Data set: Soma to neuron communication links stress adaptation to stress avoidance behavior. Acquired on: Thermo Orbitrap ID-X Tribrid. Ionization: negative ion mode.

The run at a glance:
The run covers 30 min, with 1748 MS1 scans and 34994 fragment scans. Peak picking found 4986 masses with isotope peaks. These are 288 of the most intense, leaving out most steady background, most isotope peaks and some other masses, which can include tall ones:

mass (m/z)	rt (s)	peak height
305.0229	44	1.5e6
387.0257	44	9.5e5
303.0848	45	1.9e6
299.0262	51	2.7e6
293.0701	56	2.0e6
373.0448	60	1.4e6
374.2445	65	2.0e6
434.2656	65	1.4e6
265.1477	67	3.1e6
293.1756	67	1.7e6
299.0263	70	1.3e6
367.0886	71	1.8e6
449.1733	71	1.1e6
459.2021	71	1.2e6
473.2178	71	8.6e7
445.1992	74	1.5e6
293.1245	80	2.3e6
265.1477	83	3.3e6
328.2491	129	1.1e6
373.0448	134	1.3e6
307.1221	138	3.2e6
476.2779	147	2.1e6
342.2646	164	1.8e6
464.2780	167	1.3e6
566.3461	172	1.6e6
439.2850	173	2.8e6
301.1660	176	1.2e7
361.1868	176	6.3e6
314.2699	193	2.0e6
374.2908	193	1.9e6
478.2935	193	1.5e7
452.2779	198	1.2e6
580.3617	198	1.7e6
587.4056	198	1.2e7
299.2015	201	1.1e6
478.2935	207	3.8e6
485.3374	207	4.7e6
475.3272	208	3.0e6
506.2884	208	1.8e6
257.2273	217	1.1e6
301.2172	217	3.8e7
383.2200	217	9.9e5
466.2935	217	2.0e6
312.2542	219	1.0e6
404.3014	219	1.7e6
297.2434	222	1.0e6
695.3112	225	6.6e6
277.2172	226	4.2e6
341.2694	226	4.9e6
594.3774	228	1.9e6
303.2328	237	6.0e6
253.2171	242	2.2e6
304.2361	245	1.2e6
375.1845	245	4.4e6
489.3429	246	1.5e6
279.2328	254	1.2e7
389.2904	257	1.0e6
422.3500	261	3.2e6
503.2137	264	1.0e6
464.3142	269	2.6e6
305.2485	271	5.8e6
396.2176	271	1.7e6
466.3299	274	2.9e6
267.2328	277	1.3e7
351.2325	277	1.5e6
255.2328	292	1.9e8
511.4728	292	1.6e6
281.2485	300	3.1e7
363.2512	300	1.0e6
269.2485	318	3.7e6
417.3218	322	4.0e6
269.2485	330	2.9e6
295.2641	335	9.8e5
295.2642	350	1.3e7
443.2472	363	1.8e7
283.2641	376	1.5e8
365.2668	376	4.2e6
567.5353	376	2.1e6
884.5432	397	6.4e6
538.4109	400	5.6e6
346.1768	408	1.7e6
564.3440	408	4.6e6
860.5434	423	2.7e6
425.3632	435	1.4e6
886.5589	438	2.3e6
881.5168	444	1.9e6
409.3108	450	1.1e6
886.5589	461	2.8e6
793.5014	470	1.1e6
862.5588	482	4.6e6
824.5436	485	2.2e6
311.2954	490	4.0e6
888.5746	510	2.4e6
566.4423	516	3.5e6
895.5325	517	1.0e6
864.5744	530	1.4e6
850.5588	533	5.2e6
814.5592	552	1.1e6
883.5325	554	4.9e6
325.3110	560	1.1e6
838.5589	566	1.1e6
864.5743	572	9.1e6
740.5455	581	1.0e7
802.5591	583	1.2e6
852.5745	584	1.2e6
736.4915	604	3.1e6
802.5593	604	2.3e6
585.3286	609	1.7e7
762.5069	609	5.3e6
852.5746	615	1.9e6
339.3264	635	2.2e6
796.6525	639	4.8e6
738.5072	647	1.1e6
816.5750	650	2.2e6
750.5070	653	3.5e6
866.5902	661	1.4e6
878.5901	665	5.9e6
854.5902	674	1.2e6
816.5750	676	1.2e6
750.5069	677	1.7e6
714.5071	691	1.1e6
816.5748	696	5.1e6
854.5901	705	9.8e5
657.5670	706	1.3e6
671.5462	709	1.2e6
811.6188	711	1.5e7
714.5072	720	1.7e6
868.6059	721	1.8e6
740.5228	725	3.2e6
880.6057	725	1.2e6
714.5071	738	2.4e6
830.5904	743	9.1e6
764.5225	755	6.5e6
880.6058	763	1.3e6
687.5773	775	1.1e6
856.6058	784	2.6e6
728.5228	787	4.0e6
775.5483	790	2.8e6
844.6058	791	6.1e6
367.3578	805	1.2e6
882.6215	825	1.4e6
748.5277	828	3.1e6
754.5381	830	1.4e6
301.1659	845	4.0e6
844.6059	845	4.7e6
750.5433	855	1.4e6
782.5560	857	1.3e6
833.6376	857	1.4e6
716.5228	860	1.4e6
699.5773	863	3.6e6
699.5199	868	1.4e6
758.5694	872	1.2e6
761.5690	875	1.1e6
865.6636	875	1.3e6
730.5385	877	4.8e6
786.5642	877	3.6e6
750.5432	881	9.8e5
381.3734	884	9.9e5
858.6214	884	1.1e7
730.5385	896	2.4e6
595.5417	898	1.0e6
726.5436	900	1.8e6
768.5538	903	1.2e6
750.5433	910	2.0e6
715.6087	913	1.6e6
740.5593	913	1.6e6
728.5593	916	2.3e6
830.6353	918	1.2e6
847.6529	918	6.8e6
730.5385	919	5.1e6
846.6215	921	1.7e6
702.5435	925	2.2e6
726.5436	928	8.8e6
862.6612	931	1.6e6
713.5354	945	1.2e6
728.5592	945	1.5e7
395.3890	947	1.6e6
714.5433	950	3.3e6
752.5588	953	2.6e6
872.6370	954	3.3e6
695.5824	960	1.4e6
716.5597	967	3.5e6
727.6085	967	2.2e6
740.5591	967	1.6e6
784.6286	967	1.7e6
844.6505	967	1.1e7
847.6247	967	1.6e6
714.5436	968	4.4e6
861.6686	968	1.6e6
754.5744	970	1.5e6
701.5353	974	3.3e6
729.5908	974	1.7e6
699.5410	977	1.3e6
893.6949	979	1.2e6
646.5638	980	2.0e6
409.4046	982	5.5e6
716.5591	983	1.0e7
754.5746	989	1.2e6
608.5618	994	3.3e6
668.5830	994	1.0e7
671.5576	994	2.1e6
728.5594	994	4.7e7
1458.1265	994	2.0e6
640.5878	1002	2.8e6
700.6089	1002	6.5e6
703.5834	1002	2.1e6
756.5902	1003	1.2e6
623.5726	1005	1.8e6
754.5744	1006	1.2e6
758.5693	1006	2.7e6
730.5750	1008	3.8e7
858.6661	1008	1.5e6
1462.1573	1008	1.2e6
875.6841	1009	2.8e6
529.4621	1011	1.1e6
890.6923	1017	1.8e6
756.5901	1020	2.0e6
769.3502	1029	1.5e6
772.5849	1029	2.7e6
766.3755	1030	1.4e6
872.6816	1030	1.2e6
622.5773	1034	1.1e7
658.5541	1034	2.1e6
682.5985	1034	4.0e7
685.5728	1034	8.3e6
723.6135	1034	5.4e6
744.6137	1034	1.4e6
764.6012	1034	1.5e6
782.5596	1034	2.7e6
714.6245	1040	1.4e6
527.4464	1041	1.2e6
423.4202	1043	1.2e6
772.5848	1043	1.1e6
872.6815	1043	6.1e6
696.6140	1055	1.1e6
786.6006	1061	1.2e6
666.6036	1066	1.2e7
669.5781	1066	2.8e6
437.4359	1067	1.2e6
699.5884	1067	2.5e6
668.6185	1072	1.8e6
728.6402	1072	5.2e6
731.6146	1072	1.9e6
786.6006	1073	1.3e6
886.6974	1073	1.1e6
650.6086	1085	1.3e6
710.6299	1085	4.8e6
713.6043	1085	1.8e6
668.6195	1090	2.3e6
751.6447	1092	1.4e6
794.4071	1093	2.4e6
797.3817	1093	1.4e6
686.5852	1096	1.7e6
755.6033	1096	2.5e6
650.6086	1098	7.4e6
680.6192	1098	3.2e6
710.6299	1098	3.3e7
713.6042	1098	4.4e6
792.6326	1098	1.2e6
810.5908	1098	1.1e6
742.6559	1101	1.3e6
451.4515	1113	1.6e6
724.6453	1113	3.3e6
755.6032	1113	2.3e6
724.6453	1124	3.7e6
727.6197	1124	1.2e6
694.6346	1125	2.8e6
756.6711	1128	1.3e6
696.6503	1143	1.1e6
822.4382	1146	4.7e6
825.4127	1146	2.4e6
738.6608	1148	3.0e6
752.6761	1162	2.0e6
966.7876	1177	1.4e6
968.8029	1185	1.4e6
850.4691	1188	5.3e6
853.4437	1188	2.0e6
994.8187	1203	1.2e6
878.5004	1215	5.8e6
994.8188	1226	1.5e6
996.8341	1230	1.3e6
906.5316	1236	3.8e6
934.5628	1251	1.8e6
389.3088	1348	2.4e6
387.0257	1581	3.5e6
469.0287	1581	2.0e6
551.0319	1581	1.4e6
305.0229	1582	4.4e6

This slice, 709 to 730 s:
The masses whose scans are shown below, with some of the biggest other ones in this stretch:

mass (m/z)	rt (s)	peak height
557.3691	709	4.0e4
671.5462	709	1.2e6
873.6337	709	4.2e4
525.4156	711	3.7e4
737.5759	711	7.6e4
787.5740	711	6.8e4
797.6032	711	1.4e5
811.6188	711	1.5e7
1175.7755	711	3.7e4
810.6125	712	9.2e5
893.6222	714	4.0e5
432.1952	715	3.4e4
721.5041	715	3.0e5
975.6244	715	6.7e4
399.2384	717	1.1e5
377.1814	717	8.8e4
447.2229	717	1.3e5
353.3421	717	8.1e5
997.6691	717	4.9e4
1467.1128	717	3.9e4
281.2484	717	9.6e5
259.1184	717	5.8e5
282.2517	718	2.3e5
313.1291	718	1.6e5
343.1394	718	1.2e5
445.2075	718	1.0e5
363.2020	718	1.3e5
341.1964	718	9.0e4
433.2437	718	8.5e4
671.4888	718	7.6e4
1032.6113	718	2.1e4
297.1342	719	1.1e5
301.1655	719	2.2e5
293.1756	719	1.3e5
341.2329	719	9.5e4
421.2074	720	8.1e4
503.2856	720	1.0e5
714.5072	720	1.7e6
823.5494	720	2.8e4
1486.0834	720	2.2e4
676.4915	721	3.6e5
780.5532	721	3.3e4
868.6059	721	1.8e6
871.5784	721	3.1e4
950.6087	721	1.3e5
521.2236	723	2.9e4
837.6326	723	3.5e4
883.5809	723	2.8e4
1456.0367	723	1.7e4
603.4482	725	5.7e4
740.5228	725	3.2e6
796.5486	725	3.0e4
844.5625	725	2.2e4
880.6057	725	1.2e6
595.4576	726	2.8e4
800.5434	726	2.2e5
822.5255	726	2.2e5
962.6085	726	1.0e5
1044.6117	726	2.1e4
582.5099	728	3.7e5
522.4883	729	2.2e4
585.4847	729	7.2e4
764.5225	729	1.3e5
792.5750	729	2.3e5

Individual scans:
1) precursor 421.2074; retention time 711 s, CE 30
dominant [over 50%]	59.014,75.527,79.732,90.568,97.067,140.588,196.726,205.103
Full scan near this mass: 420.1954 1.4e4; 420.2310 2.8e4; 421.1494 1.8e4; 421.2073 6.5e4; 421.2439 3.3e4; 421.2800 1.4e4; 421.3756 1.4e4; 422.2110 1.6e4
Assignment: Best ion formula, uncertain: C19H33O10-. Some main peaks are unassigned, so the spectrum may be mixed. The spectrum may be mixed.

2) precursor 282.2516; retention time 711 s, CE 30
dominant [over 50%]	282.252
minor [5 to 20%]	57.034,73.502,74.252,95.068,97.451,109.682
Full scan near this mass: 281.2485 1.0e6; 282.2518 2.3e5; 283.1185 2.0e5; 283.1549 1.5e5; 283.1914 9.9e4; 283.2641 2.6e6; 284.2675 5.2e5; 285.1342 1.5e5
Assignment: Composition C18H33O2-; not identified further. The selected precursor is its M+1 isotope peak.

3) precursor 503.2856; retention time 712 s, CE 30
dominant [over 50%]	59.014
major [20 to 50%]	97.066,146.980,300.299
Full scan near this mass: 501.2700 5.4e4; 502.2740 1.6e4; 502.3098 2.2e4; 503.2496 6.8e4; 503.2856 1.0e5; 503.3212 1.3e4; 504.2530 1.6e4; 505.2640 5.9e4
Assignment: Best ion formula, uncertain: C25H43O10-. This ion alone may not settle the call.
Peak assignments:
- 59.014 C2H3O2-
- 97.066 C6H9O-

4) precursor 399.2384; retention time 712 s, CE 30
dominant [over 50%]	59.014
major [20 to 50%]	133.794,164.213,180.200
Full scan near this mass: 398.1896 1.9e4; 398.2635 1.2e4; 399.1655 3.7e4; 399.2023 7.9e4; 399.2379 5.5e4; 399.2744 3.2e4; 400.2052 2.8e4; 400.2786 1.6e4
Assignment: Composition C21H35O7-; not identified further. The spectrum may be mixed.
Peak assignments:
- 59.014 C2H3O2-

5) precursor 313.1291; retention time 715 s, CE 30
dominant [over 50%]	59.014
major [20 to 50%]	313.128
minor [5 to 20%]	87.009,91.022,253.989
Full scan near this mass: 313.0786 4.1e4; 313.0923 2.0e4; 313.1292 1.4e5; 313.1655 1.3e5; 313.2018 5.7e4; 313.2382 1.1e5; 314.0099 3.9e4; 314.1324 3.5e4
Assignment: Best ion formula, uncertain: C15H21O7-. A better scan would help confirm this. The spectrum may be mixed.
Peak assignments:
- 59.014 C2H3O2-
- 87.009 C3H3O3-
- 313.128 C15H21O7- precursor

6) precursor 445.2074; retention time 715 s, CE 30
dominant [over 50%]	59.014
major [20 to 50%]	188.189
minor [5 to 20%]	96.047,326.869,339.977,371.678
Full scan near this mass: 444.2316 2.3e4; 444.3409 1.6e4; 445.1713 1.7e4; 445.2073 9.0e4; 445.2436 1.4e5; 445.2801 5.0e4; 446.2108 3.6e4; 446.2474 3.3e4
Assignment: Best ion formula, uncertain: C21H33O10-. A better scan would help confirm this. The spectrum may be mixed.
Peak assignments:
- 59.014 C2H3O2-

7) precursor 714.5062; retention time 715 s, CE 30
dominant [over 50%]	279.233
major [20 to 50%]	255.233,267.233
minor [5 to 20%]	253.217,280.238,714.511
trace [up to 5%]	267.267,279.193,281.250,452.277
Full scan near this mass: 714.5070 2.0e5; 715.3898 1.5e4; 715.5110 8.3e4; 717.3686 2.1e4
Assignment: Lipid: PE 34:2 (C39H74NO8P, [M-H]-).
Peak assignments:
- 253.217 C16H29O2-
- 255.233 C16H31O2-
- 267.233 C17H31O2-
- 279.233 C18H31O2-
- 714.511 C39H73NO8P- precursor

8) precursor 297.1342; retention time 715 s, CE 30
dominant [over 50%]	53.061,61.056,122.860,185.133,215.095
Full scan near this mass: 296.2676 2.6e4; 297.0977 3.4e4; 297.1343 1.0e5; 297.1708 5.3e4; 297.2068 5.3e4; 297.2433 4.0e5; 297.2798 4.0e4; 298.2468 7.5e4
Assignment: Best ion formula, uncertain: C15H21O6-. A better scan would help confirm this. The spectrum may be mixed.

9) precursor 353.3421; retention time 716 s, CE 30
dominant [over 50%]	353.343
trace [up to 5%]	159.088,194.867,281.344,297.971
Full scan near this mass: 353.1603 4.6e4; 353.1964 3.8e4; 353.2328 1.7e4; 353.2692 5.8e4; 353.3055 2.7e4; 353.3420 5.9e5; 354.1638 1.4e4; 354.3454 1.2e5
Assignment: Best ion formula, uncertain: C23H45O2-. A better scan would help confirm this.

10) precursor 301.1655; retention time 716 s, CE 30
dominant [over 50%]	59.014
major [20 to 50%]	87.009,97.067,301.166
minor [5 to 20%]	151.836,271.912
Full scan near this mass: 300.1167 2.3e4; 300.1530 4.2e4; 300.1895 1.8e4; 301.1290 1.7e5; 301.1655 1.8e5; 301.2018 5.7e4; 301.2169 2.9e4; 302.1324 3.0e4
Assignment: Composition C15H25O6-; not identified further.
Peak assignments:
- 59.014 C2H3O2-
- 87.009 C3H3O3-
- 97.067 C6H9O-
- 301.166 C15H25O6- precursor

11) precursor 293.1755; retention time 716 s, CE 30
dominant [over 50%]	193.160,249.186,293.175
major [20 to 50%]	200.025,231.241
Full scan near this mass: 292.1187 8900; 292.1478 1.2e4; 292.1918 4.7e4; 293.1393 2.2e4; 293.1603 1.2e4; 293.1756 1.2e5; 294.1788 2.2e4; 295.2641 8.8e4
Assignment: Ion C17H25O4-, likely [M-H]- of C17H26O4; structure open.
Peak assignments:
- 193.160 C13H21O- (loss of C4H4O3)
- 249.186 C16H25O2- (loss of CO2)
- 293.175 C17H25O4- precursor

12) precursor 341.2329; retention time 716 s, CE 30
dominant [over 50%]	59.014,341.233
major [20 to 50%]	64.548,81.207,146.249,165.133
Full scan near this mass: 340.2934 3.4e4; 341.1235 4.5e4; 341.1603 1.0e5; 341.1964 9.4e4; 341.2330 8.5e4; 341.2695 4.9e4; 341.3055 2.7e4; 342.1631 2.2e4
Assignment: Composition C19H33O5-; not identified further. A better scan would help confirm this. The spectrum may be mixed.

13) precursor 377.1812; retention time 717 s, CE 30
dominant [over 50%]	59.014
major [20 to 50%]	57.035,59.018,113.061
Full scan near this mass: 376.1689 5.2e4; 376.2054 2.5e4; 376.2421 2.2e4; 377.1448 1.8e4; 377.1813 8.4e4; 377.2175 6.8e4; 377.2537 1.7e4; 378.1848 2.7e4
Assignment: Best ion formula, uncertain: C17H29O9-. A better scan would help confirm this. The spectrum may be mixed.
Peak assignments:
- 57.035 C3H5O-
- 59.014 C2H3O2-
- 113.061 C6H9O2-

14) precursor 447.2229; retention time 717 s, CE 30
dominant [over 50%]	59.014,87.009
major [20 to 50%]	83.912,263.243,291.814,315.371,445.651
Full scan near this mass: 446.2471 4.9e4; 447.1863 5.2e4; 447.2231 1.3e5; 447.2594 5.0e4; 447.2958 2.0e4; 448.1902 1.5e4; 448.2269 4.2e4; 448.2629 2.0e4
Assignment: Best ion formula, uncertain: C21H35O10-. Some main peaks are unassigned, so the spectrum may be mixed. The spectrum may be mixed.

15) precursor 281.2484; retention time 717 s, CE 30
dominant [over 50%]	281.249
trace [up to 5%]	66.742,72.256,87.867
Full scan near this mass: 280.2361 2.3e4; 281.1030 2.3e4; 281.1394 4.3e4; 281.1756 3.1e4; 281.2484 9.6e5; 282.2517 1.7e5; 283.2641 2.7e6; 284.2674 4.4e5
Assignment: Composition C18H33O2-; not identified further. A better scan would help confirm this.

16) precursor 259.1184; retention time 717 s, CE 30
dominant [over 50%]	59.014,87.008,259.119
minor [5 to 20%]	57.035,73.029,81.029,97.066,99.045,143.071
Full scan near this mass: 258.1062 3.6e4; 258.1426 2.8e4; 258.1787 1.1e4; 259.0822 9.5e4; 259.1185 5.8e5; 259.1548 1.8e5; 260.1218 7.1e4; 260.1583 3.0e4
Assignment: Composition C12H19O6-; not identified further.
Peak assignments:
- 57.035 C3H5O-
- 59.014 C2H3O2-
- 73.029 C3H5O2- (loss of C9H14O4)
- 87.008 C3H3O3- (loss of C9H16O3)
- 97.066 C6H9O- (loss of C6H10O5)
- 99.045 C5H7O2- (loss of C7H12O4)
- 143.071 C7H11O3- (loss of C5H8O3)
- 259.119 C12H19O6- precursor

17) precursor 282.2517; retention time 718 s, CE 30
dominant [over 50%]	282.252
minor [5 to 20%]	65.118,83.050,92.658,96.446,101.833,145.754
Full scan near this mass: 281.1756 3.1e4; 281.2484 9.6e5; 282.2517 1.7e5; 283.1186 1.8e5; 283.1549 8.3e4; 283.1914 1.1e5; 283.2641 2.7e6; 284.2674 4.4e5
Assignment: Best ion formula, uncertain: C18H33O2-. The selected precursor is its M+1 isotope peak.

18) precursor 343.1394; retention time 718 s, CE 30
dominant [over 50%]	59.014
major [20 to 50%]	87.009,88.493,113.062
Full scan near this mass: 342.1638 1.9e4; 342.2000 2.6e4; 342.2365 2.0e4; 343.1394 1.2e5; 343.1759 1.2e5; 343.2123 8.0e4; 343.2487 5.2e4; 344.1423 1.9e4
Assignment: Composition C16H23O8-; not identified further. The spectrum may be mixed.
Peak assignments:
- 59.014 C2H3O2-
- 87.009 C3H3O3-
- 113.062 C6H9O2-

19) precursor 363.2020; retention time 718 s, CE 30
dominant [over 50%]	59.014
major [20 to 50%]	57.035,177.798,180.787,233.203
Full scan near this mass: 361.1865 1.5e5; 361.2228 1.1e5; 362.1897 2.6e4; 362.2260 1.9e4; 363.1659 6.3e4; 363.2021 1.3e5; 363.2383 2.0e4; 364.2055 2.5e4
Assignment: Composition C17H31O8-; not identified further.
Peak assignments:
- 57.035 C3H5O-
- 59.014 C2H3O2-

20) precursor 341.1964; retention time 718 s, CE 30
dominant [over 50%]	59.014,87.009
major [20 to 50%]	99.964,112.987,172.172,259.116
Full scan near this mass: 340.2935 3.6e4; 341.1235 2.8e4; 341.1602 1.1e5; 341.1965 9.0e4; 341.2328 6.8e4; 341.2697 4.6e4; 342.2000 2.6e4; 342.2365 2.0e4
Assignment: Composition C18H29O6-; not identified further. A better scan would help confirm this. The spectrum may be mixed.
Peak assignments:
- 59.014 C2H3O2-
- 87.009 C3H3O3-

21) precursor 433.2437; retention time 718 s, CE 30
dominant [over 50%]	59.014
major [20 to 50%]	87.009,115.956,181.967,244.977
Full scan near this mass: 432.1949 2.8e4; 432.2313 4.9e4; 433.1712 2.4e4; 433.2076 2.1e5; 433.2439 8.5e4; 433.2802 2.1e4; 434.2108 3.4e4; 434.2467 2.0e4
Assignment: Best ion formula, uncertain: C21H37O9-. The spectrum may be mixed.
Peak assignments:
- 59.014 C2H3O2-
- 87.009 C3H3O3-

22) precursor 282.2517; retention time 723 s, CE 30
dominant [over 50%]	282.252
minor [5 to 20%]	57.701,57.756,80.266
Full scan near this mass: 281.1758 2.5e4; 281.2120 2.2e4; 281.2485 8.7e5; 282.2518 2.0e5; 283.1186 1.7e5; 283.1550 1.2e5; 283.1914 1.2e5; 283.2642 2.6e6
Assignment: Best ion formula, uncertain: C18H33O2-. The selected precursor is its M+1 isotope peak.

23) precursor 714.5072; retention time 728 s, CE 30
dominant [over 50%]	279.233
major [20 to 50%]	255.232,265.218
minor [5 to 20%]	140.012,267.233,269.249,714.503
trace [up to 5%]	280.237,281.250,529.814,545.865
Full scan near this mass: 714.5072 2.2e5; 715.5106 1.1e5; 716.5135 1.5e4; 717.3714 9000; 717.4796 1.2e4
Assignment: PE 34:2, C39H74NO8P, [M-H]-; phosphatidylethanolamine by its class-specific fragments. Sum composition; the individual chains are not resolved.
Peak assignments:
- 140.012 C2H7NO4P-
- 255.232 C16H31O2-
- 265.218 C17H29O2-
- 267.233 C17H31O2-
- 269.249 C17H33O2-
- 279.233 C18H31O2-
- 714.503 C39H73NO8P- precursor

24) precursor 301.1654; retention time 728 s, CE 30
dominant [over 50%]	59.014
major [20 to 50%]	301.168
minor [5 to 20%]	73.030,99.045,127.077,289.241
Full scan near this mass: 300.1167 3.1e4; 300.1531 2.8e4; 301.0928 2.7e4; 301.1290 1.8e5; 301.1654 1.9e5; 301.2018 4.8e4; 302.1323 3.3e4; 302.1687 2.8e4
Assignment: Composition C15H25O6-; not identified further.
Peak assignments:
- 59.014 C2H3O2-
- 73.030 C3H5O2-
- 99.045 C5H7O2-
- 127.077 C7H11O2- (loss of C8H14O4)
- 301.168 C15H25O6- precursor

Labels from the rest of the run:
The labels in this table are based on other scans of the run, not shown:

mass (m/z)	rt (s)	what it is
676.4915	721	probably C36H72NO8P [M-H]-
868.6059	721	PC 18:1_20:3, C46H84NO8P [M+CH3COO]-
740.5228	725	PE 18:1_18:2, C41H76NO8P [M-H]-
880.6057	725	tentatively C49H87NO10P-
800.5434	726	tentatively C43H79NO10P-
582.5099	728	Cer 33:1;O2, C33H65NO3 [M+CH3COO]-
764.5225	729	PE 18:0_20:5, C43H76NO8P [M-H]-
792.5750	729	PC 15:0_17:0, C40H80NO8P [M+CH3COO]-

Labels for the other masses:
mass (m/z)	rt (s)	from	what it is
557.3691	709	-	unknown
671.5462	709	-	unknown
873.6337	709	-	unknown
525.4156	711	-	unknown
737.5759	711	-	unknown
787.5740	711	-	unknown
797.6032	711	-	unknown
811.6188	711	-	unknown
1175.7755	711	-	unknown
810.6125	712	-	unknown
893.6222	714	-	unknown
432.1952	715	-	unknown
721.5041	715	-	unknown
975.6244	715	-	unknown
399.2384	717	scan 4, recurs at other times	C21H35O7- (the spectrum may be mixed) (perhaps background, or a peak's tail)
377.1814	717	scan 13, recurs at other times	tentatively C17H29O9- (the spectrum may be mixed) (perhaps background, or a peak's tail)
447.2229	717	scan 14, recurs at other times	tentatively C21H35O10- (the spectrum may be mixed) (perhaps background, or a peak's tail)
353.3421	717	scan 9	tentatively C23H45O2-
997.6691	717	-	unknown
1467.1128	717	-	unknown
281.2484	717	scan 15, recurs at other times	probably C18H33O2- (perhaps background, or a peak's tail)
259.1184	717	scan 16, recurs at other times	C12H19O6- (perhaps background, or a peak's tail)
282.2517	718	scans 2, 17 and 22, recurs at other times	perhaps an isotope peak of C18H33O2- (perhaps background, or a peak's tail)
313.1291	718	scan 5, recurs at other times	tentatively C15H21O7- (the spectrum may be mixed) (perhaps background, or a peak's tail)
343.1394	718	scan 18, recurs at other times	C16H23O8- (the spectrum may be mixed) (perhaps background, or a peak's tail)
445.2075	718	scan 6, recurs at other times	tentatively C21H33O10- (the spectrum may be mixed) (perhaps background, or a peak's tail)
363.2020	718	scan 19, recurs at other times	C17H31O8- (perhaps background, or a peak's tail)
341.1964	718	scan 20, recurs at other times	probably C18H29O6- (the spectrum may be mixed) (perhaps background, or a peak's tail)
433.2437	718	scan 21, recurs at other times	tentatively C21H37O9- (the spectrum may be mixed) (perhaps background, or a peak's tail)
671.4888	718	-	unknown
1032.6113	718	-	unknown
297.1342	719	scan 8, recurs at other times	tentatively C15H21O6- (the spectrum may be mixed) (perhaps background, or a peak's tail)
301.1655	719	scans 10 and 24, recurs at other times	C15H25O6- (perhaps background, or a peak's tail)
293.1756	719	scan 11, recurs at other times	probably C17H26O4 [M-H]- (perhaps background, or a peak's tail)
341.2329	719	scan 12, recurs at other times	probably C19H33O5- (the spectrum may be mixed) (perhaps background, or a peak's tail)
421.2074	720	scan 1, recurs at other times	tentatively C19H33O10- (the spectrum may be mixed) (perhaps background, or a peak's tail)
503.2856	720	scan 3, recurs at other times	tentatively C25H43O10- (perhaps background, or a peak's tail)
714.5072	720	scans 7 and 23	PE 34:2, C39H74NO8P [M-H]-
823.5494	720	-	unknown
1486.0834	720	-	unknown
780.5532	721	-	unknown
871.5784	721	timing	probably [M+NO3]- of the molecule that gives 868.6059 (PC 18:1_20:3)
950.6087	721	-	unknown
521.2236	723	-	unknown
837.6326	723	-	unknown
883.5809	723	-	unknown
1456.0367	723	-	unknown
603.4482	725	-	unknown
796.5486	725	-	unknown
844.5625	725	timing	probably [M+Cl]- of the molecule that gives 868.6059 (PC 18:1_20:3)
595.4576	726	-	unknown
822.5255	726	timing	probably [M-H+CH3COONa]- of the molecule that gives 740.5228 (PE 18:1_18:2)
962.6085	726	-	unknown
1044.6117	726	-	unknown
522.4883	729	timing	probably [M-H]- of the molecule that gives 582.5099 (Cer 33:1;O2)
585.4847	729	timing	probably [M+NO3]- of the molecule that gives 582.5099 (Cer 33:1;O2)

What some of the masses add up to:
- At 721 s, 3 masses probably come from one molecule, PC 18:1_20:3 (C46H84NO8P): 868.6059 [M+CH3COO]-, 844.5625 [M+Cl]- and 871.5784 [M+NO3]-.
- At 725 s, 2 masses probably come from one molecule, PE 18:1_18:2 (C41H76NO8P): 740.5228 [M-H]- and 822.5255 [M-H+CH3COONa]-.
- At 728 s, 3 masses probably come from one molecule, Cer 33:1;O2 (C33H65NO3): 582.5099 [M+CH3COO]-, 522.4883 [M-H]- and 585.4847 [M+NO3]-.